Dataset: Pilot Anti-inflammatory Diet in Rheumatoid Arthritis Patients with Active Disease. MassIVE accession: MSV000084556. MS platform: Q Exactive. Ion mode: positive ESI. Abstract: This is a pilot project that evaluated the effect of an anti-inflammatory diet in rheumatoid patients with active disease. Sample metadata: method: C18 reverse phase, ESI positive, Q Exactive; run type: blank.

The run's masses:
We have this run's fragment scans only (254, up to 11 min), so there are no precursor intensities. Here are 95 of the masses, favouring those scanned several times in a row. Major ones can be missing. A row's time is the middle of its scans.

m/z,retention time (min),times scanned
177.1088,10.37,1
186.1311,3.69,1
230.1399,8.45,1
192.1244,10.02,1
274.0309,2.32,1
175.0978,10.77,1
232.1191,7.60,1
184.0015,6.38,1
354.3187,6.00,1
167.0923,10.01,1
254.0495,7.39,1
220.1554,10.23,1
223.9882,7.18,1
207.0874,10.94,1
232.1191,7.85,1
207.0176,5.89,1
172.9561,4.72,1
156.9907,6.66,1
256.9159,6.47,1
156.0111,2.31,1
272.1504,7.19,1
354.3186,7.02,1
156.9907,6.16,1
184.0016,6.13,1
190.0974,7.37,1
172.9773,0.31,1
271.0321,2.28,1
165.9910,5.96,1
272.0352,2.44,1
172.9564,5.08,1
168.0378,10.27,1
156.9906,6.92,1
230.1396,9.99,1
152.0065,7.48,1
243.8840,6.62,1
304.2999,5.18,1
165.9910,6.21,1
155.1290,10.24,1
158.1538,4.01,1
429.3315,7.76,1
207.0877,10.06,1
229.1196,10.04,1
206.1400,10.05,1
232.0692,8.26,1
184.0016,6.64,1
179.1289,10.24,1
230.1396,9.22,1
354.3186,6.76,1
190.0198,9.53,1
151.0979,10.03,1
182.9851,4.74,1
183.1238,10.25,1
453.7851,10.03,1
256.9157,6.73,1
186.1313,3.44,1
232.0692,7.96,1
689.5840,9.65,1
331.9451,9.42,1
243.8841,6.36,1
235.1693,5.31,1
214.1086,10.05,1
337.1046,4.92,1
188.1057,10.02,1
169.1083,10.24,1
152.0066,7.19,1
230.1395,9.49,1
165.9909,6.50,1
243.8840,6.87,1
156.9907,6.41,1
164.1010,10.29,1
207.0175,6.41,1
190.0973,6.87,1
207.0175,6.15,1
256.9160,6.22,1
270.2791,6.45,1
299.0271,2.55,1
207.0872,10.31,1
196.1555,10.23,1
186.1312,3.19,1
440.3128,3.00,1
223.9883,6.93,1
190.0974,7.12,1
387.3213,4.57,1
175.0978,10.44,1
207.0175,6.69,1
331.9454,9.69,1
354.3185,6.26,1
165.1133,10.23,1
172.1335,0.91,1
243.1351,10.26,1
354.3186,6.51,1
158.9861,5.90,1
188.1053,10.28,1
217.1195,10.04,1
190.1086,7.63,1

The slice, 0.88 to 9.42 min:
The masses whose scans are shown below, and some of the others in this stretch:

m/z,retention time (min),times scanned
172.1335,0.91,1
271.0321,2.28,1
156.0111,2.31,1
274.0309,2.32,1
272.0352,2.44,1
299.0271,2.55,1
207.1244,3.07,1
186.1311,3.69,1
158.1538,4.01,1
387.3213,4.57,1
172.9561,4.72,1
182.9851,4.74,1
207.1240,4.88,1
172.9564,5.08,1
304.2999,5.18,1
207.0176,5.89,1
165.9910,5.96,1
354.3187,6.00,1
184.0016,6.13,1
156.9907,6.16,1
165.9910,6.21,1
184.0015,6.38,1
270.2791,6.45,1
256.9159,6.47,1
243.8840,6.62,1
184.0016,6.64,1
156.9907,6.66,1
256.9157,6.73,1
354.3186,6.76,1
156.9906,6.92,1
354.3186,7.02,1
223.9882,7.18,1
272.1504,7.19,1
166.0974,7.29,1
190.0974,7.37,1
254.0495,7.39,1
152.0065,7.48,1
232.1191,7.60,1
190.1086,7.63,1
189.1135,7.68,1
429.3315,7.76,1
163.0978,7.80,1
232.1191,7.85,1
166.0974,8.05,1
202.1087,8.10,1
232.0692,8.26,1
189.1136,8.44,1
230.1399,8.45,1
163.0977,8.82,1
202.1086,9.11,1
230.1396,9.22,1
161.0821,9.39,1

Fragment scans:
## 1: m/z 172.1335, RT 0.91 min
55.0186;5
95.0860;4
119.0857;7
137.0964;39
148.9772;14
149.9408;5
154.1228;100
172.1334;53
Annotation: Neutral formula C9H17NO2 ([M+H]+); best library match gabapentin, SMILES NCC1(CC(=O)O)CCCCC1. Class: Carboxylic acids and derivatives.
Peak formulas, by exact mass:
- 55.0186 C3H3O+
- 95.0860 C7H11+ loss of C2H7NO2
- 119.0857 C9H11+ loss of 2 H2O + NH3
- 137.0964 C9H13O+ loss of H2O + NH3
- 154.1228 C9H16NO+ loss of H2O
- 172.1334 C9H18NO2+ (precursor)

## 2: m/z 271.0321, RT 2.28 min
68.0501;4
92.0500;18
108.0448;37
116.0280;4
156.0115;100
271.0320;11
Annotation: [M+H]+ of sulfamethizole (C9H10N4O2S2); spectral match. Cc1nnc(NS(=O)(=O)c2ccc(N)cc2)s1.
Peak formulas, by exact mass:
- 68.0501 C4H6N+
- 92.0500 C6H6N+ from *c1ccc(N)cc1
- 108.0448 C6H6NO+
- 116.0280 C3H6N3S+
- 156.0115 C6H6NO2S+ from *S(=O)(=O)c1ccc(N)cc1
- 271.0320 C9H11N4O2S2+ (precursor)

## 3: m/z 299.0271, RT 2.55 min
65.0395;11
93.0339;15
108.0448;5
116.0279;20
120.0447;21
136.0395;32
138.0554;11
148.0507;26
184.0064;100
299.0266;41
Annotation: Ion C10H11N4O3S2+, likely [M+H]+ of C10H10N4O3S2; structure open. (p = 1.00). Class: Benzene and substituted derivatives.
Candidates for C10H10N4O3S2 [M+H]+, with the chance of each:
- Cc1nnc(NS(=O)(=O)c2ccc(NC=O)cc2)s1 (in silico): 0.22
- not listed: 0.78
Peak formulas, by exact mass:
- 65.0395 C5H5+
- 93.0339 C6H5O+
- 108.0448 C6H6NO+
- 116.0279 C3H6N3S+
- 120.0447 C7H6NO+
- 136.0395 C7H6NO2+
- 138.0554 C7H8NO2+
- 148.0507 C7H6N3O+
- 184.0064 C7H6NO3S+
- 299.0266 C10H11N4O3S2+ (precursor)

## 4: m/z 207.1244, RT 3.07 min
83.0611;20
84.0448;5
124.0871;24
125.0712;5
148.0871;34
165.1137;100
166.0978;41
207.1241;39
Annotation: Composition C10H15N4O+; not identified further. (p = 1.00).
Peak formulas, by exact mass:
- 83.0611 C4H7N2+
- 84.0448 C4H6NO+
- 124.0871 C6H10N3+ loss of C4H5NO
- 125.0712 C6H9N2O+ loss of C4H6N2
- 148.0871 C8H10N3+ loss of C2H5NO
- 165.1137 C8H13N4+ loss of C2H2O
- 166.0978 C8H12N3O+ loss of C2H3N
- 207.1241 C10H15N4O+ (precursor)

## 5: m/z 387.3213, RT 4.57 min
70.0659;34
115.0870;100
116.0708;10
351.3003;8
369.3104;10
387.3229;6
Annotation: Formula C21H42N2O4, ion [M+H]+. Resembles 3-hydroxyhexadecanoyl ornithine (CCCCCCCCCCCCCC(O)CC(=O)NC(CCCN)C(=O)O) but not peak for peak; possibly an isomer. The isomer (3-hydroxypentadecanoyl)lysine fits about as well.
Peak formulas, by exact mass:
- 70.0659 C4H8N+
- 115.0870 C5H11N2O+
- 116.0708 C5H10NO2+
- 351.3003 C21H39N2O2+ loss of 2 H2O
- 369.3104 C21H41N2O3+ loss of H2O
- 387.3229 C21H43N2O4+ (precursor)

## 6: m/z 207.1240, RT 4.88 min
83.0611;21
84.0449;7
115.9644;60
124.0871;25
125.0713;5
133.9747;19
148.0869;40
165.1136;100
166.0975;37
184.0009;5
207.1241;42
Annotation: Composition C10H15N4O+; not identified further. (p = 0.95).
Peak formulas, by exact mass:
- 83.0611 C4H7N2+
- 84.0449 C4H6NO+
- 124.0871 C6H10N3+ loss of C4H5NO
- 125.0713 C6H9N2O+ loss of C4H6N2
- 148.0869 C8H10N3+ loss of C2H5NO
- 165.1136 C8H13N4+ loss of C2H2O
- 166.0975 C8H12N3O+ loss of C2H3N
- 207.1241 C10H15N4O+ (precursor)

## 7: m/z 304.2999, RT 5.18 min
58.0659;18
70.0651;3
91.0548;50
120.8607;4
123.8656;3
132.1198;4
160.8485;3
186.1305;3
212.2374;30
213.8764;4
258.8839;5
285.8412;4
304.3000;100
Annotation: Benzododecinium, CCCCCCCCCCCC[N+](C)(C)Cc1ccccc1 or a close isomer (C21H38N, [M]+). (p = 0.94).
Peak formulas, by exact mass:
- 58.0659 C3H8N+
- 70.0651 C4H8N+
- 91.0548 C7H7+
- 212.2374 C14H30N+ loss of C7H8
- 304.3000 C21H38N+ (precursor)

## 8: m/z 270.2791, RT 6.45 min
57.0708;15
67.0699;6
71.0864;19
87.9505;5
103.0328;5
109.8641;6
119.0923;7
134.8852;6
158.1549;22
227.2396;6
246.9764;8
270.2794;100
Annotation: Composition C17H36NO+; not identified further. (p = 0.93).
Candidates for C17H35NO [M+H]+, with the chance of each:
- Capsi-amide, CC(=O)NCCCCCCCCCCCCC(C)C: 0.11
- 7-methyl-N-octyloctanamide, CCCCCCCCNC(=O)CCCCCC(C)C: 0.10
- N-octylnonanamide, CCCCCCCCNC(=O)CCCCCCCC: 0.06
- N-Methyl hexadecanamide, CCCCCCCCCCCCCCCC(=O)NC: 0.04
- not listed: 0.69
Peak formulas, by exact mass:
- 57.0708 C4H9+
- 71.0864 C5H11+
- 158.1549 C9H20NO+
- 270.2794 C17H36NO+ (precursor)

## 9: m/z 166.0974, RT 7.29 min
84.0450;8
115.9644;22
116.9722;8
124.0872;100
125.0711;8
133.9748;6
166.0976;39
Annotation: Ion C8H12N3O+, likely [M+H]+ of C8H11N3O; structure open. (p = 0.95). Class: Organonitrogen compounds.
Candidates for C8H11N3O [M+H]+, with the chance of each:
- N-(4,6-dimethylpyrimidin-2-yl)acetamide, CC(=O)Nc1nc(C)cc(C)n1: 0.05
- N-(2,5-dimethylpyrimidin-4-yl)acetamide, CC(=O)Nc1nc(C)ncc1C (in silico): 0.05
- not listed: 0.90
Peak formulas, by exact mass:
- 84.0450 C4H6NO+ loss of C4H6N2
- 124.0872 C6H10N3+ loss of C2H2O
- 125.0711 C6H9N2O+ loss of C2H3N
- 166.0976 C8H12N3O+ (precursor)

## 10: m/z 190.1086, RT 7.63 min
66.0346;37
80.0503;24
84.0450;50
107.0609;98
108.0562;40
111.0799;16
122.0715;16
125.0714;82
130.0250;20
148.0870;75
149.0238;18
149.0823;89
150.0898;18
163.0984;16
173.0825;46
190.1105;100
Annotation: Composition C9H12N5+; not identified further. (p = 0.99).
Peak formulas, by exact mass:
- 66.0346 C4H4N+
- 80.0503 C5H6N+
- 107.0609 C6H7N2+ loss of C3H5N3
- 108.0562 C5H6N3+ loss of C4H6N2
- 122.0715 C6H8N3+ loss of C3H4N2
- 148.0870 C8H10N3+ loss of CH2N2
- 149.0823 C7H9N4+ loss of C2H3N
- 163.0984 C8H11N4+ loss of HCN
- 173.0825 C9H9N4+ loss of NH3
- 190.1105 C9H12N5+ (precursor)

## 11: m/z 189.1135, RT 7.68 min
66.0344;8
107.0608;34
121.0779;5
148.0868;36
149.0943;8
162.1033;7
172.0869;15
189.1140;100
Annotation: Composition C10H13N4+; not identified further. (p = 0.99).
Peak formulas, by exact mass:
- 66.0344 C4H4N+
- 107.0608 C6H7N2+ loss of C4H6N2
- 148.0868 C8H10N3+ loss of C2H3N
- 149.0943 C8H11N3+•
- 162.1033 C9H12N3+ loss of HCN
- 172.0869 C10H10N3+ loss of NH3
- 189.1140 C10H13N4+ (precursor)

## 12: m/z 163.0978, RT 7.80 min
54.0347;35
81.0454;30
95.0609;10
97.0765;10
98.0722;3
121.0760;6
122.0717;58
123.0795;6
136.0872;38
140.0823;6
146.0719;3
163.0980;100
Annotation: Composition C8H11N4+; not identified further. (p = 1.00).
Peak formulas, by exact mass:
- 54.0347 C3H4N+
- 81.0454 C4H5N2+ loss of C4H6N2
- 95.0609 C5H7N2+ loss of C3H4N2
- 97.0765 C5H9N2+ loss of C3H2N2
- 98.0722 C4H8N3+ loss of C4H3N
- 121.0760 C7H9N2+ loss of CH2N2
- 122.0717 C6H8N3+ loss of C2H3N
- 123.0795 C6H9N3+•
- 136.0872 C7H10N3+ loss of HCN
- 146.0719 C8H8N3+ loss of NH3
- 163.0980 C8H11N4+ (precursor)

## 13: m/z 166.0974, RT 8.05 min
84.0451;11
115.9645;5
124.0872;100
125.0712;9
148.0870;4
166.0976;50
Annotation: Composition C8H12N3O+; not identified further. (p = 1.00). Class: Organonitrogen compounds.
Peak formulas, by exact mass:
- 84.0451 C4H6NO+ loss of C4H6N2
- 124.0872 C6H10N3+ loss of C2H2O
- 125.0712 C6H9N2O+ loss of C2H3N
- 148.0870 C8H10N3+ loss of H2O
- 166.0976 C8H12N3O+ (precursor)

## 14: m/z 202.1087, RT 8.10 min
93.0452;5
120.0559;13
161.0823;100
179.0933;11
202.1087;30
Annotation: Composition C10H12N5+; not identified further. (p = 1.00).
Peak formulas, by exact mass:
- 93.0452 C5H5N2+
- 120.0559 C6H6N3+ loss of C4H6N2
- 161.0823 C8H9N4+ loss of C2H3N
- 202.1087 C10H12N5+ (precursor)

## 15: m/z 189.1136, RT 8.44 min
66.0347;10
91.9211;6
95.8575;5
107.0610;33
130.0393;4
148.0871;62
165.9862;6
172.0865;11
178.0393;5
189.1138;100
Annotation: Composition C10H13N4+; not identified further. (p = 0.99).
Peak formulas, by exact mass:
- 66.0347 C4H4N+
- 107.0610 C6H7N2+ loss of C4H6N2
- 130.0393 C7H4N3+ loss of C3H9N
- 148.0871 C8H10N3+ loss of C2H3N
- 172.0865 C10H10N3+ loss of NH3
- 189.1138 C10H13N4+ (precursor)

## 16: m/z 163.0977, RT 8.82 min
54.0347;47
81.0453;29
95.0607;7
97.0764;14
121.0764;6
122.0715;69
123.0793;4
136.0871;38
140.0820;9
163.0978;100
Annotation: Composition C8H11N4+; not identified further. (p = 1.00).
Peak formulas, by exact mass:
- 54.0347 C3H4N+
- 81.0453 C4H5N2+ loss of C4H6N2
- 95.0607 C5H7N2+ loss of C3H4N2
- 97.0764 C5H9N2+ loss of C3H2N2
- 121.0764 C7H9N2+ loss of CH2N2
- 122.0715 C6H8N3+ loss of C2H3N
- 136.0871 C7H10N3+ loss of HCN
- 163.0978 C8H11N4+ (precursor)

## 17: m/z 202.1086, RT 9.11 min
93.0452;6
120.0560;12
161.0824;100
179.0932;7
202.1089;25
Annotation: Composition C10H12N5+; not identified further. (p = 1.00).
Peak formulas, by exact mass:
- 93.0452 C5H5N2+
- 120.0560 C6H6N3+ loss of C4H6N2
- 161.0824 C8H9N4+ loss of C2H3N
- 202.1089 C10H12N5+ (precursor)

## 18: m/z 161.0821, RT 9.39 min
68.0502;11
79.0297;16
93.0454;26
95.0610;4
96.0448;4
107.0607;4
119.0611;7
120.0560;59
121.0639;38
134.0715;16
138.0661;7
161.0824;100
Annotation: Composition C8H9N4+; not identified further. (p = 1.00).
Peak formulas, by exact mass:
- 68.0502 C4H6N+ loss of C4H3N3
- 79.0297 C4H3N2+ loss of C4H6N2
- 93.0454 C5H5N2+ loss of C3H4N2
- 95.0610 C5H7N2+ loss of C3H2N2
- 107.0607 C6H7N2+ loss of C2H2N2
- 119.0611 C7H7N2+ loss of CH2N2
- 120.0560 C6H6N3+ loss of C2H3N
- 121.0639 C6H7N3+•
- 134.0715 C7H8N3+ loss of HCN
- 161.0824 C8H9N4+ (precursor)

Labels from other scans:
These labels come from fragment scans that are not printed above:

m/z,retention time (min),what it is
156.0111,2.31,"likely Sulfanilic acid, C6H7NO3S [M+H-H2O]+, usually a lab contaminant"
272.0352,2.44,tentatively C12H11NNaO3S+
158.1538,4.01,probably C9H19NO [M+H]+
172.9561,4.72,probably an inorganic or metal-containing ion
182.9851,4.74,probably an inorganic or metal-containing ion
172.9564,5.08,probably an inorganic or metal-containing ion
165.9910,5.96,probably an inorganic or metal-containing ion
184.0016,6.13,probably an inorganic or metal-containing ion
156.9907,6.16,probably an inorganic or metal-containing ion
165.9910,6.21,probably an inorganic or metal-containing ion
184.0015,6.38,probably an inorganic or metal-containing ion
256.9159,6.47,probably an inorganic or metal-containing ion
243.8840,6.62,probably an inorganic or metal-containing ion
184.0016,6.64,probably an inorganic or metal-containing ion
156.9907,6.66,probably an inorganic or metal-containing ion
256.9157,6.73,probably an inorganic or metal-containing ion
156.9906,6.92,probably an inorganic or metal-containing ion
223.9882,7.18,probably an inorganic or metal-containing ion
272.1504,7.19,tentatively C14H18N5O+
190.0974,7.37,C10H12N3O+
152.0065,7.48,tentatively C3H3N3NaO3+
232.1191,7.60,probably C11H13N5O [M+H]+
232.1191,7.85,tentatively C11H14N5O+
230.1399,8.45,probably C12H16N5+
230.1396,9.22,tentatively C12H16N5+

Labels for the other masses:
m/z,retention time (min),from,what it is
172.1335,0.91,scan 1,"putatively gabapentin, C9H17NO2 [M+H]+"
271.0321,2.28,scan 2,"putatively sulfamethizole, C9H10N4O2S2 [M+H]+, often an added standard"
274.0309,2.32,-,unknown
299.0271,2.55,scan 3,probably C10H10N4O3S2 [M+H]+
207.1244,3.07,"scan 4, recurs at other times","C10H15N4O+ (perhaps background, or a peak's tail)"
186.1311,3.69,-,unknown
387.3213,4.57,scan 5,"tentatively 3-hydroxyhexadecanoyl ornithine or an isomer, C21H42N2O4 [M+H]+"
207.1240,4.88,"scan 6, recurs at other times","C10H15N4O+ (perhaps background, or a peak's tail)"
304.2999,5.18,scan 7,"Benzododecinium or an isomer, C21H38N [M]+, usually a lab contaminant"
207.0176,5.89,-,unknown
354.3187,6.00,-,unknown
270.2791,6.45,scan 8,C17H36NO+
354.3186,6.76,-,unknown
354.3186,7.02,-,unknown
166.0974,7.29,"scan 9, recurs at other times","probably C8H11N3O [M+H]+ (perhaps background, or a peak's tail)"
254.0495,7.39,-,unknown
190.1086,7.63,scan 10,C9H12N5+
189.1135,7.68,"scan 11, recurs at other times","C10H13N4+ (perhaps background, or a peak's tail)"
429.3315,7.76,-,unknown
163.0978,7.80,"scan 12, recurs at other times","C8H11N4+ (perhaps background, or a peak's tail)"
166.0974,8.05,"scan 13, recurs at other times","C8H12N3O+ (perhaps background, or a peak's tail)"
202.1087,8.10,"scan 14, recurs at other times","C10H12N5+ (perhaps background, or a peak's tail)"
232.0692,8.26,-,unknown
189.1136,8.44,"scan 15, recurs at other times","C10H13N4+ (perhaps background, or a peak's tail)"
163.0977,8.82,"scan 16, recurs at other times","C8H11N4+ (perhaps background, or a peak's tail)"
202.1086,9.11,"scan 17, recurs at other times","C10H12N5+ (perhaps background, or a peak's tail)"
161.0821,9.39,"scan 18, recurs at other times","C8H9N4+ (perhaps background, or a peak's tail)"